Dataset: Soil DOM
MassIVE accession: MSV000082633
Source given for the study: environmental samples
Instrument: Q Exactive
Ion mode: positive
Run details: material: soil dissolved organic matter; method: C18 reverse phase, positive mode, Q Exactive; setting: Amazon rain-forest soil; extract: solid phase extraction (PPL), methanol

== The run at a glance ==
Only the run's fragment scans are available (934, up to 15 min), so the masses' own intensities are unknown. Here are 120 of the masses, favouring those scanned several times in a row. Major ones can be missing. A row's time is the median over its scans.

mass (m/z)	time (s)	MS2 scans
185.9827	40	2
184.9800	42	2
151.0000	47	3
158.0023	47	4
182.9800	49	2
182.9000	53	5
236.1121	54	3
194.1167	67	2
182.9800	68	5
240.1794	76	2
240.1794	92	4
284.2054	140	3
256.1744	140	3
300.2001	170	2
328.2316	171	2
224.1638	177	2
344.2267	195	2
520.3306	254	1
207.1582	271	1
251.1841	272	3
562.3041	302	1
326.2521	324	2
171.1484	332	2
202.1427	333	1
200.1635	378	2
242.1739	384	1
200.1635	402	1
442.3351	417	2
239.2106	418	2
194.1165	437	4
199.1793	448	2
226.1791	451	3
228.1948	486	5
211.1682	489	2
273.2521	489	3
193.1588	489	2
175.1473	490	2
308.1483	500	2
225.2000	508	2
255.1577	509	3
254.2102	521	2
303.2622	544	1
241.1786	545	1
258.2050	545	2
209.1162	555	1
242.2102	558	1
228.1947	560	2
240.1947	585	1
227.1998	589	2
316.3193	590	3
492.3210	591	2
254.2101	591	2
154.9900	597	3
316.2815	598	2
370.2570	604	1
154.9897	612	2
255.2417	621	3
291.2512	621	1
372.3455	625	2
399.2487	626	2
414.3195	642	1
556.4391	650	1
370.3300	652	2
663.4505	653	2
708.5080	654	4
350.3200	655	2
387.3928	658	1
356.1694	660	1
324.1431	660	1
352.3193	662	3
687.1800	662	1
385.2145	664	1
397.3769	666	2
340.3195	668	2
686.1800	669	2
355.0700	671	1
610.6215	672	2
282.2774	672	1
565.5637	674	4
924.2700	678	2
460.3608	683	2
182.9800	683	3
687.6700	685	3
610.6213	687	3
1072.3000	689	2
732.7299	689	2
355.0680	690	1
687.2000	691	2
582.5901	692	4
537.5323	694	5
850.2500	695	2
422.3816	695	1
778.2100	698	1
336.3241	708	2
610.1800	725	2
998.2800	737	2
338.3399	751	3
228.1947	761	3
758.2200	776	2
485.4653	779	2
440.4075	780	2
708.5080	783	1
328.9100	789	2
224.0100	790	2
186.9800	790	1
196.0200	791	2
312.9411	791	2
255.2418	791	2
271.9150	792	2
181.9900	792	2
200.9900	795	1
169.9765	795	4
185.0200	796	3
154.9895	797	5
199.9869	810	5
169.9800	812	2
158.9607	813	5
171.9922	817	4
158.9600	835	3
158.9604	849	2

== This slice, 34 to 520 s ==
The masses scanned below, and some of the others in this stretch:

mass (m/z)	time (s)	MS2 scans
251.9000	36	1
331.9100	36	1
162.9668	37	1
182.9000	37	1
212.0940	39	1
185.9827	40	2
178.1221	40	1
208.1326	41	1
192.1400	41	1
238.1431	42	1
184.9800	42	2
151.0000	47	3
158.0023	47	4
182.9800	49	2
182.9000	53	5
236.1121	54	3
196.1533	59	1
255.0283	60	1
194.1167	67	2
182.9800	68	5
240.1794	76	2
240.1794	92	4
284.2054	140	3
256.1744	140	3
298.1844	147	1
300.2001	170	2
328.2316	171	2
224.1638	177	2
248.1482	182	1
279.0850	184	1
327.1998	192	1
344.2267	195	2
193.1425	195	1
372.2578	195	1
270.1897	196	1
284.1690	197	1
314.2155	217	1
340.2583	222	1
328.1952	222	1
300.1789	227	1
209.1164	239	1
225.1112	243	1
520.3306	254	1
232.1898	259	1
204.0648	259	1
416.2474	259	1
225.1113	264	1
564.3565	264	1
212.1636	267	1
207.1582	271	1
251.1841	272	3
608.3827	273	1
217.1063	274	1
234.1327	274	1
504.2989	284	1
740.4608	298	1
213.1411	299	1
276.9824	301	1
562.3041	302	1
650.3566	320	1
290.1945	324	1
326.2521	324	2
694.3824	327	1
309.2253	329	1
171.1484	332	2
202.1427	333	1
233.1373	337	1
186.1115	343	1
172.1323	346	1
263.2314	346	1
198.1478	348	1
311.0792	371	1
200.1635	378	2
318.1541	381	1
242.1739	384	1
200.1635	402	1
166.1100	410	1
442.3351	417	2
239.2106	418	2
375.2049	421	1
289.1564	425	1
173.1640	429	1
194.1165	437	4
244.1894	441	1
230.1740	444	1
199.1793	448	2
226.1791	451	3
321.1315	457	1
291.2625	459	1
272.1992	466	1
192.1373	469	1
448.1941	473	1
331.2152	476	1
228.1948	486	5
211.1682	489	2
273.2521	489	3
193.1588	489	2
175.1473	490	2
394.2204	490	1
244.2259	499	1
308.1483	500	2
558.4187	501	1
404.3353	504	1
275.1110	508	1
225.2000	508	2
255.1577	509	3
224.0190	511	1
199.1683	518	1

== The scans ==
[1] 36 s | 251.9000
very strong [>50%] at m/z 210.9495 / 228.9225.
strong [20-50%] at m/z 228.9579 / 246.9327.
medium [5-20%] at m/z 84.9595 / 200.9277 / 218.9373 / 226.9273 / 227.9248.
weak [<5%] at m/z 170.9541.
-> Likely inorganic or metal-containing ion. (p = 0.65)

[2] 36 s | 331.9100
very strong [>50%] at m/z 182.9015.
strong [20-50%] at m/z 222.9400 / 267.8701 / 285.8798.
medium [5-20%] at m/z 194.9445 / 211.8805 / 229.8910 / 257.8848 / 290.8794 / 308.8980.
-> Likely inorganic or metal-containing ion. (p = 0.80)

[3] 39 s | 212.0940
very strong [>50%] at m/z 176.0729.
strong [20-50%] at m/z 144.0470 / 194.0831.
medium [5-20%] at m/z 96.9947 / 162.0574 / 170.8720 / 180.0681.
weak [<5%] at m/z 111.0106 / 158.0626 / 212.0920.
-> C7H18NO4S+; most likely C7H17NO4S as [M+H]+. No structure assigned. (p = 0.90)

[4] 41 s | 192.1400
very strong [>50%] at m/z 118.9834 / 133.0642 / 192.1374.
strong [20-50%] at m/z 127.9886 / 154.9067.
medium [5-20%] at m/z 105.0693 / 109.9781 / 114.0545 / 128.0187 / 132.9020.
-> No formula scored well. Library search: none.

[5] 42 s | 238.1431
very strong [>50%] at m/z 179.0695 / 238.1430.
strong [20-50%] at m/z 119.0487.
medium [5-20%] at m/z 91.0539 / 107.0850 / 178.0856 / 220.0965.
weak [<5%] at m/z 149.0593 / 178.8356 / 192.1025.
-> Ion formula C13H20NO3+; adduct and structure open. (p = 1.00)

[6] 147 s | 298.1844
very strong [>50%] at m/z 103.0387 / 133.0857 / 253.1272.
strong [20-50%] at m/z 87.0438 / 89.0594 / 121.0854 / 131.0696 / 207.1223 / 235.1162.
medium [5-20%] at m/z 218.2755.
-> C12H28NO7+; most likely C12H24O7 as [M+NH4]+. No structure assigned. (p = 0.97). Class: Carboxylic acids and derivatives.
Ranked candidates for C12H24O7 [M+NH4]+: CCOC(=O)COCCOCCOCCOCCO 0.48; not listed 0.52

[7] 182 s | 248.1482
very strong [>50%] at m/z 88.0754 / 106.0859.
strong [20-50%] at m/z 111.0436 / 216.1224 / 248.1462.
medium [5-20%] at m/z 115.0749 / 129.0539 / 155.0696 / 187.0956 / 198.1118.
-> C11H22NO5+; most likely C11H21NO5 as [M+H]+. No structure assigned. (p = 1.00).
Ranked candidates for C11H21NO5 [M+H]+: 7-[bis(2-hydroxyethyl)amino]-7-oxoheptanoic acid, O=C(O)CCCCCC(=O)N(CCO)CCO 0.08; O=C(O)CCCCCC(=O)OCCNCCO (in silico) 0.06; not listed 0.86

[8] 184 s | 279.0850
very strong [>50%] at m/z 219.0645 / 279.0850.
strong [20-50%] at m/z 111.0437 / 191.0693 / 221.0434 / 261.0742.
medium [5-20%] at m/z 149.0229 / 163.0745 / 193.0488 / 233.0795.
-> C14H15O6+; most likely C14H14O6 as [M+H]+. No structure assigned. (p = 0.95)

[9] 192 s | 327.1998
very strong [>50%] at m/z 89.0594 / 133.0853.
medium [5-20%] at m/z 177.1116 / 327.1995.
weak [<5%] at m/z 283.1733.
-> Ion formula C14H31O8+; adduct and structure open. (p = 1.00) Class: Organooxygen compounds.

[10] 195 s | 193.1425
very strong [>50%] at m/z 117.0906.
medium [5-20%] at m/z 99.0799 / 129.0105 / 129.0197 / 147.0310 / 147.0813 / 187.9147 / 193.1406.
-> C9H21O4+; most likely C9H20O4 as [M+H]+. No structure assigned. (p = 0.96) Class: Organooxygen compounds.

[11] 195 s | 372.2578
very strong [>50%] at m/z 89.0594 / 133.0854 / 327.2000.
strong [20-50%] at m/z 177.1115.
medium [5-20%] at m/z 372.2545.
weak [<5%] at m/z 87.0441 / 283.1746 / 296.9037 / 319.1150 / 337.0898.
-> C16H38NO8+; most likely C16H34O8 as [M+NH4]+. No structure assigned. (p = 0.95). Class: Organooxygen compounds.
Ranked candidates for C16H34O8 [M+NH4]+: CCOCCOCCOCCOCCOCCOCCOCCO 0.20; not listed 0.80

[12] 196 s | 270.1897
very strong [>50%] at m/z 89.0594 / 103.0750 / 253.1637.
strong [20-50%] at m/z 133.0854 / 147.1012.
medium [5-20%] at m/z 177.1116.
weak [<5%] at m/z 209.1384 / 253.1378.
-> C11H24O6, seen as [M+NH4]+; assigned to 2,5,8,11,14-Pentaoxahexadecan-16-ol, COCCOCCOCCOCCOCCO. (p = 0.95). Class: Organooxygen compounds.
Ranked candidates for C11H24O6 [M+NH4]+: 2,5,8,11,14-Pentaoxahexadecan-16-ol, COCCOCCOCCOCCOCCO 0.95; not listed 0.05

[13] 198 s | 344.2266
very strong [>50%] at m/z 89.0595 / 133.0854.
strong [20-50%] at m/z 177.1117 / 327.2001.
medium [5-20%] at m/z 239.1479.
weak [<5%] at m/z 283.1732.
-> C14H30O8, seen as [M+NH4]+; assigned to heptaethylene glycol, OCCOCCOCCOCCOCCOCCOCCO. (p = 0.96). Class: Organooxygen compounds.
Ranked candidates for C14H30O8 [M+NH4]+: heptaethylene glycol, OCCOCCOCCOCCOCCOCCOCCO 0.96; not listed 0.04

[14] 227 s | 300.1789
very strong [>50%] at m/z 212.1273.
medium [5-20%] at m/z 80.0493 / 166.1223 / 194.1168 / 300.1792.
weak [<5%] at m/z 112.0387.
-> Ion formula C15H26NO5+; adduct and structure open. (p = 0.99)

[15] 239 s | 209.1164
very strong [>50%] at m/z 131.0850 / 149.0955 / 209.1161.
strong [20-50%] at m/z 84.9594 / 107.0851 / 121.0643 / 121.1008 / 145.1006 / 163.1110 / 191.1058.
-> Ion formula C12H17O3+; adduct and structure open. (p = 1.00).
Ranked candidates: 12-hydroxyjasmonic acid, O=C(O)CC1CCC(=O)C1CC=CCCO as [M+H-H2O]+ 0.08; 4'-hydroxyjasmonic acid, CC(O)C=CCC1C(=O)CCC1CC(=O)O as [M+H-H2O]+ 0.04; 2-[4-oxo-5-[(Z)-pent-2-enyl]cyclopent-2-en-1-yl]acetic acid, CCC=CCC1C(=O)C=CC1CC(=O)O as [M+H]+ 0.04; not listed 0.84

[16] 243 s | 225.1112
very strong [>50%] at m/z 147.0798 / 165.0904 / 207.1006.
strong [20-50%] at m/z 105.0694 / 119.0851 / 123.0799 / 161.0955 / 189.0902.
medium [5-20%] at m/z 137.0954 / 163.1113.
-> C12H17O4+; most likely C12H16O4 as [M+H]+. No structure assigned. (p = 0.87)

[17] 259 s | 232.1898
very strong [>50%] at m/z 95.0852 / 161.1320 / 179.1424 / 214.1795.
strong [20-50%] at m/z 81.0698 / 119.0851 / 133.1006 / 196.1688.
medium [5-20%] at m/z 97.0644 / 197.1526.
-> Ion formula C12H26NO3+; adduct and structure open. (p = 0.97)

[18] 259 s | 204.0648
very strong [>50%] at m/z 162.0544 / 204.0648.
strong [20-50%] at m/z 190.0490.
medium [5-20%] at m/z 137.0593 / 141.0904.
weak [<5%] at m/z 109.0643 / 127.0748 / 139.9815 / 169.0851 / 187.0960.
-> C11H10NO3+; most likely C11H9NO3 as [M+H]+. No structure assigned. (p = 0.96).
Ranked candidates for C11H9NO3 [M+H]+: methyl 4-oxo-1H-quinoline-2-carboxylate, COC(=O)c1cc(=O)c2ccccc2[nH]1 0.25; not listed 0.75

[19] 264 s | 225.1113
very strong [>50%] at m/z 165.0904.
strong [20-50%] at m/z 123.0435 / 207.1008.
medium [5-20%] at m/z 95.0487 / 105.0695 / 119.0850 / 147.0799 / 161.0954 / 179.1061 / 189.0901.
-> Ion formula C12H17O4+; adduct and structure open. (p = 1.00)

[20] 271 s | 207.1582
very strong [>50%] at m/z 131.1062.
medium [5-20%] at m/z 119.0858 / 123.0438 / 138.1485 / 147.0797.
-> C10H23O4+; most likely C10H22O4 as [M+H]+. No structure assigned. (p = 0.82)

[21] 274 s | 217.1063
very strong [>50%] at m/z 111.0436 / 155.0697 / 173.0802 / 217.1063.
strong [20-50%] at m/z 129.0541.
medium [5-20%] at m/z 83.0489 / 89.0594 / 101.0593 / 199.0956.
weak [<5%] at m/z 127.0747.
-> Ion formula C10H17O5+; adduct and structure open. (p = 0.99)

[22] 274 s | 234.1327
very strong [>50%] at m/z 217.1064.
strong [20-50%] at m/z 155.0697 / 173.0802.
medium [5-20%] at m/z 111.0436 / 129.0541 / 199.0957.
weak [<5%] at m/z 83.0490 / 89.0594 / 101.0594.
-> Ion formula C10H20NO5+; adduct and structure open. (p = 1.00)

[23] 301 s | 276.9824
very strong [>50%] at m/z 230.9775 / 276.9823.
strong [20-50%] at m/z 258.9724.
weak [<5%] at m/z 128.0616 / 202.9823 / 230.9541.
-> Likely inorganic or metal-containing ion. (p = 0.80)

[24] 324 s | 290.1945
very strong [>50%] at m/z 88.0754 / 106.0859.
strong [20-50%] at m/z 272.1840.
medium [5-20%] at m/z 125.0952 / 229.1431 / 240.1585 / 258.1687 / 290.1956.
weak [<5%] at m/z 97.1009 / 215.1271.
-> C14H28NO5+; most likely C14H27NO5 as [M+H]+. No structure assigned. (p = 1.00).
Ranked candidates for C14H27NO5 [M+H]+: O=C(O)CCCCCCCCC(=O)OCCNCCO (in silico) 0.11; not listed 0.89

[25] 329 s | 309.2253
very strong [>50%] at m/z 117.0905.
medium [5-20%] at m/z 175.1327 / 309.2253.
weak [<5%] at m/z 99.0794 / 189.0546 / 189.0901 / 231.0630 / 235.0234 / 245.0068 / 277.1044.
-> C15H33O6+; most likely C15H32O6 as [M+H]+. No structure assigned. (p = 0.97). Class: Organooxygen compounds.
Ranked candidates for C15H32O6 [M+H]+: PPG (5), CC(O)COC(C)COC(C)COC(C)COC(C)CO 0.20; OCCCOCCCOCCCOCCCOCCCO 0.10; CC(O)COCC(C)OC(C)COCC(C)OC(C)CO 0.08; CC(O)COC(C)COCC(C)OCC(C)OCC(C)O 0.05; CC(O)COCC(C)OCC(C)OCC(C)OCC(C)O (in silico) 0.03; not listed 0.54

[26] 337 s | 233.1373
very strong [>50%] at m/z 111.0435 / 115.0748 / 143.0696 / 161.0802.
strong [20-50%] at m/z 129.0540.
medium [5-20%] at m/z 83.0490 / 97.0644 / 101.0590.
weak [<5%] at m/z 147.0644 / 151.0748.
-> C11H21O5+; most likely C11H20O5 as [M+H]+. No structure assigned. (p = 1.00).
Ranked candidates for C11H20O5 [M+H]+: 6-O-(4-hydroxybutyl) 1-O-methyl hexanedioate, COC(=O)CCCCC(=O)OCCCCO 0.26; 7-(4-hydroxybutoxy)-7-oxoheptanoic acid, O=C(O)CCCCCC(=O)OCCCCO 0.16; neopentyl glycol adipate, CC(C)(CO)COC(=O)CCCCC(=O)O 0.03; not listed 0.55

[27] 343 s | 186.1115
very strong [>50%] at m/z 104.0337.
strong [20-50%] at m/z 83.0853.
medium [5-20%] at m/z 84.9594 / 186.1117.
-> C9H16NO3+; most likely C9H15NO3 as [M+H]+. No structure assigned. (p = 0.92) Class: Carboxylic acids and derivatives.

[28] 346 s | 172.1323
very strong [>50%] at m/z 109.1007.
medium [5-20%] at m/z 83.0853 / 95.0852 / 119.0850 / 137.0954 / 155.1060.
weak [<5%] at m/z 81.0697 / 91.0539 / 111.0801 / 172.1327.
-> C9H18NO2+; most likely C9H14O2 as [M+NH4]+. No structure assigned. (p = 0.83)

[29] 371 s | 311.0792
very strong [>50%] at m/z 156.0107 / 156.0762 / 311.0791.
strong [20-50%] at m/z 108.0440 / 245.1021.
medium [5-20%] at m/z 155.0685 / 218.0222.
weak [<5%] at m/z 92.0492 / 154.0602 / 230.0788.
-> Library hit: Sulfadimethoxine; C12H14N4O4S; [M+H]+; COc1cc(NS(=O)(=O)c2ccc(N)cc2)nc(OC)n1. Compound class: Benzenoids > Benzene and substituted derivatives.

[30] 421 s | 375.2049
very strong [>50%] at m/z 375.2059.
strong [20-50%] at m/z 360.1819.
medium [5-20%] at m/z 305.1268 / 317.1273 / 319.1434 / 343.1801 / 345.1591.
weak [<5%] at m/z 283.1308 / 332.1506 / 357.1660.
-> Ion formula C24H27N2O2+; adduct and structure open. (p = 0.99)

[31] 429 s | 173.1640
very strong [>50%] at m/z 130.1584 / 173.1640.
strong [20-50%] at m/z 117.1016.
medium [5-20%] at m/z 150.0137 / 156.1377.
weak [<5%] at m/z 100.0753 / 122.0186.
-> C9H21N2O+; most likely C9H20N2O as [M+H]+. No structure assigned. (p = 0.99). Class: Organic carbonic acids and derivatives.
Ranked candidates for C9H20N2O [M+H]+: 1,1-dibutylurea, CCCCN(CCCC)C(N)=O 0.46; not listed 0.54

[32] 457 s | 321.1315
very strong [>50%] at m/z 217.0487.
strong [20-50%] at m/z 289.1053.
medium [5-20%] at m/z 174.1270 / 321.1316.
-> C17H21O6+; most likely C17H20O6 as [M+H]+. No structure assigned. (p = 0.92)

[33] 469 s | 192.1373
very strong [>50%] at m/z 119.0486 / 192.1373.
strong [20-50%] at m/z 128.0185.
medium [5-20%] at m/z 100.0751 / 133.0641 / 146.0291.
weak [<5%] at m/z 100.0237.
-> Ion formula C12H18NO+; adduct and structure open. (p = 1.00) Class: Benzene and substituted derivatives.

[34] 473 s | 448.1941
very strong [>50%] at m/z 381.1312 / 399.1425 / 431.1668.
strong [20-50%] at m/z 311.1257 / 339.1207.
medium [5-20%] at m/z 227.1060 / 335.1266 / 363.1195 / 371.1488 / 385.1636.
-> C23H30NO8+; most likely C23H26O8 as [M+NH4]+. No structure assigned. (p = 0.99)

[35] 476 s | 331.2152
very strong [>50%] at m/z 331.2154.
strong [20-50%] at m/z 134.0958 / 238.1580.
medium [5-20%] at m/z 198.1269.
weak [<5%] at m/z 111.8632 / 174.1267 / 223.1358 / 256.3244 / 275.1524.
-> Ion formula C23H27N2+; adduct and structure open. (p = 1.00)

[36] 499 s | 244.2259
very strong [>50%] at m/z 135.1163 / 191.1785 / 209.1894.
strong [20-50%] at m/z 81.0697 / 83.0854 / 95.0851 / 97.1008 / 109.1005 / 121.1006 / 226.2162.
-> Ion formula C14H30NO2+; adduct and structure open. (p = 1.00)

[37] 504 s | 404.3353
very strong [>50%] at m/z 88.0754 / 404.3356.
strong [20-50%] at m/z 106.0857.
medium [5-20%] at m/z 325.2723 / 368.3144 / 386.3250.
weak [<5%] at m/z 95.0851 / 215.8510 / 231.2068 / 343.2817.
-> C22H46NO5+; most likely C22H45NO5 as [M+H]+. No structure assigned. (p = 0.97). Class: Fatty Acyls.
Ranked candidates for C22H45NO5 [M+H]+: CCCCCCCCC(O)C(O)CCCCCCCC(=O)N(CCO)CCO (in silico) 0.15; not listed 0.85

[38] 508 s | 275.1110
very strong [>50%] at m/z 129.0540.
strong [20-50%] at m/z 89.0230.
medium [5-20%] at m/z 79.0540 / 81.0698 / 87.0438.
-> Ion formula probably C12H19O7+. Another ion of the same compound would help confirm this. (p = 0.65)

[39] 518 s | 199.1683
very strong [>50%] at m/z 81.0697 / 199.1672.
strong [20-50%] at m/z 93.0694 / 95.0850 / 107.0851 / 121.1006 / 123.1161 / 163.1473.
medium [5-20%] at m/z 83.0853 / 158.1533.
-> Ion formula C12H23O2+; adduct and structure open. (p = 1.00)

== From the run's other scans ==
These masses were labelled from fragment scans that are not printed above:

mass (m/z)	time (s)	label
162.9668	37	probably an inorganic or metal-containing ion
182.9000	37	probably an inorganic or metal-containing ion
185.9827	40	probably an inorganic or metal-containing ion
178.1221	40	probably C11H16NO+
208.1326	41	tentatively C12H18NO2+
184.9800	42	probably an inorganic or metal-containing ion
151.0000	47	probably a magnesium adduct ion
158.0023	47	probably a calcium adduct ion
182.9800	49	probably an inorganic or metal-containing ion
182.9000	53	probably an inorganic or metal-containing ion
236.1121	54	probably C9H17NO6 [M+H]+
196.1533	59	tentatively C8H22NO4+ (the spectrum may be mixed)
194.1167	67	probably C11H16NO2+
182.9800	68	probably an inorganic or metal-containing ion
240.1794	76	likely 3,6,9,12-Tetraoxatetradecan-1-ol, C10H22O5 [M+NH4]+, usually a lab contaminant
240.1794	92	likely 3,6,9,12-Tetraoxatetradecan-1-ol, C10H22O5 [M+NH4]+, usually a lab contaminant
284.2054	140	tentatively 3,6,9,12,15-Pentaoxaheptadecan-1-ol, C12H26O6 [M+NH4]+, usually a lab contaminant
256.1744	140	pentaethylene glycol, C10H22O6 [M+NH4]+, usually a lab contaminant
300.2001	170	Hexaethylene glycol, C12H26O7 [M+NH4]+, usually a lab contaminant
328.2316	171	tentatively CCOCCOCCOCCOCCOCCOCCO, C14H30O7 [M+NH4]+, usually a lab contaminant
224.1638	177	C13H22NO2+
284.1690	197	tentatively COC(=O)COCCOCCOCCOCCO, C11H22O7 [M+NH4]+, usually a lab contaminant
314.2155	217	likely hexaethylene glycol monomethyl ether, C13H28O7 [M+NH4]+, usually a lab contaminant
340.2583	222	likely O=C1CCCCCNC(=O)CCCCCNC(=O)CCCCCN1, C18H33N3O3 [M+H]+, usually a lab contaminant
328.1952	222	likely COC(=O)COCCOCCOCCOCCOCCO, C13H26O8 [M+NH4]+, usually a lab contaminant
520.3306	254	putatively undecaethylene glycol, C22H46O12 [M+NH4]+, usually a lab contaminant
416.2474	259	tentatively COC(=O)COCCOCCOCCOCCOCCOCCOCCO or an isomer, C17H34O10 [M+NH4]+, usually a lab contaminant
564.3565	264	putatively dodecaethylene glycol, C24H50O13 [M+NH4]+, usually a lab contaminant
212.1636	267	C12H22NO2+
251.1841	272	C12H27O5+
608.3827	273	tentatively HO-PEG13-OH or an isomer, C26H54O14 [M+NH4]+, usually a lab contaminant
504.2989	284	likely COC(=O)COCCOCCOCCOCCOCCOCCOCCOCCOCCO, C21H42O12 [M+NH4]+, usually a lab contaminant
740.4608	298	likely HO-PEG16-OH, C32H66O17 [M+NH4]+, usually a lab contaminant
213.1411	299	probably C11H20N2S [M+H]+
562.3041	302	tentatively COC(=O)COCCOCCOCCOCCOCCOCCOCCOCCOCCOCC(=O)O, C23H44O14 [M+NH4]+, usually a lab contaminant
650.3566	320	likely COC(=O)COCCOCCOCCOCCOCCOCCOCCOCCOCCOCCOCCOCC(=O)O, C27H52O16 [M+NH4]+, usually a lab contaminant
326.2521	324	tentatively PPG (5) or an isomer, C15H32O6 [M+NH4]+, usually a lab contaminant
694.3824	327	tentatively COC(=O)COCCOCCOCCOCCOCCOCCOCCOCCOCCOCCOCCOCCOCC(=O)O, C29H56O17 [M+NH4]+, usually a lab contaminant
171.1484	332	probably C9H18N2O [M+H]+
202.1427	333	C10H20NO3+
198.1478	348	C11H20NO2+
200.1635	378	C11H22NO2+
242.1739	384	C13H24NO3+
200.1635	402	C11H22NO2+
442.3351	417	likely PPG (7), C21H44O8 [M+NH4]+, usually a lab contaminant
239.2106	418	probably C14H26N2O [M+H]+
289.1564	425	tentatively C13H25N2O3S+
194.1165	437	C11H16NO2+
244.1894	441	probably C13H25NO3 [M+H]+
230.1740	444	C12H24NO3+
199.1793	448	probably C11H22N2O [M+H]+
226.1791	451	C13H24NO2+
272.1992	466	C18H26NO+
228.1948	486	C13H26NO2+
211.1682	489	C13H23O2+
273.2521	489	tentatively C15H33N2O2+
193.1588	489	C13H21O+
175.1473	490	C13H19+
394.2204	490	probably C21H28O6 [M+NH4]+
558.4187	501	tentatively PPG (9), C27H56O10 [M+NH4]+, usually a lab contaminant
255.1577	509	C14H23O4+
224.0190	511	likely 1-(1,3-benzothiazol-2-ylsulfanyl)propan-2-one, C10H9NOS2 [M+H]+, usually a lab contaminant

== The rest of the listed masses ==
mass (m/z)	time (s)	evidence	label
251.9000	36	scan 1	probably an inorganic or metal-containing ion
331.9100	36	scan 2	probably an inorganic or metal-containing ion
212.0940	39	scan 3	probably C7H17NO4S [M+H]+
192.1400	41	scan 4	no label
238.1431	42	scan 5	C13H20NO3+
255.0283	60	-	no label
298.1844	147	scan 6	probably C12H24O7 [M+NH4]+
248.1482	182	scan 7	probably C11H21NO5 [M+H]+
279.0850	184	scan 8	probably C14H14O6 [M+H]+
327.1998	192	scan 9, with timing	probably [M+H]+ of the molecule that gives 344.2267 (heptaethylene glycol), usually a lab contaminant
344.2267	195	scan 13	heptaethylene glycol, C14H30O8 [M+NH4]+, usually a lab contaminant
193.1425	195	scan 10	probably C9H20O4 [M+H]+
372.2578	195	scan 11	probably C16H34O8 [M+NH4]+
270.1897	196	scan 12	2,5,8,11,14-Pentaoxahexadecan-16-ol, C11H24O6 [M+NH4]+, usually a lab contaminant
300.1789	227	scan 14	C15H26NO5+
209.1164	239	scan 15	C12H17O3+
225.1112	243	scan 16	probably C12H16O4 [M+H]+
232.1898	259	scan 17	C12H26NO3+
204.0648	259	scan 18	probably C11H9NO3 [M+H]+
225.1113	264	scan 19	C12H17O4+
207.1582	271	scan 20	probably C10H22O4 [M+H]+
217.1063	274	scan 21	C10H17O5+
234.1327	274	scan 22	C10H20NO5+
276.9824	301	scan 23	probably an inorganic or metal-containing ion
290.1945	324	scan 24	probably C14H27NO5 [M+H]+
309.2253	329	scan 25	probably C15H32O6 [M+H]+
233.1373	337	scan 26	probably C11H20O5 [M+H]+
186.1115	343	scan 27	probably C9H15NO3 [M+H]+
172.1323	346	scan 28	probably C9H14O2 [M+NH4]+
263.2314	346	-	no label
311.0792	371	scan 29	putatively Sulfadimethoxine, C12H14N4O4S [M+H]+, often an added standard
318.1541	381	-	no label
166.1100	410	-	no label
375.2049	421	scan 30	C24H27N2O2+
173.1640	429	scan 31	probably C9H20N2O [M+H]+
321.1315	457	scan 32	probably C17H20O6 [M+H]+
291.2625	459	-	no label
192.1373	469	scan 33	C12H18NO+
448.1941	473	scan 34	probably C23H26O8 [M+NH4]+
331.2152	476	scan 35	C23H27N2+
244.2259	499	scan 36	C14H30NO2+
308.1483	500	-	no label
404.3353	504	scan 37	probably C22H45NO5 [M+H]+
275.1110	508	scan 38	tentatively C12H19O7+
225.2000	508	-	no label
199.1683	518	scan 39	C12H23O2+

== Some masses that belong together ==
- At 195 s, 2 masses probably come from one molecule, heptaethylene glycol (C14H30O8), usually a lab contaminant: 344.2267 [M+NH4]+ and 327.1998 [M+H]+.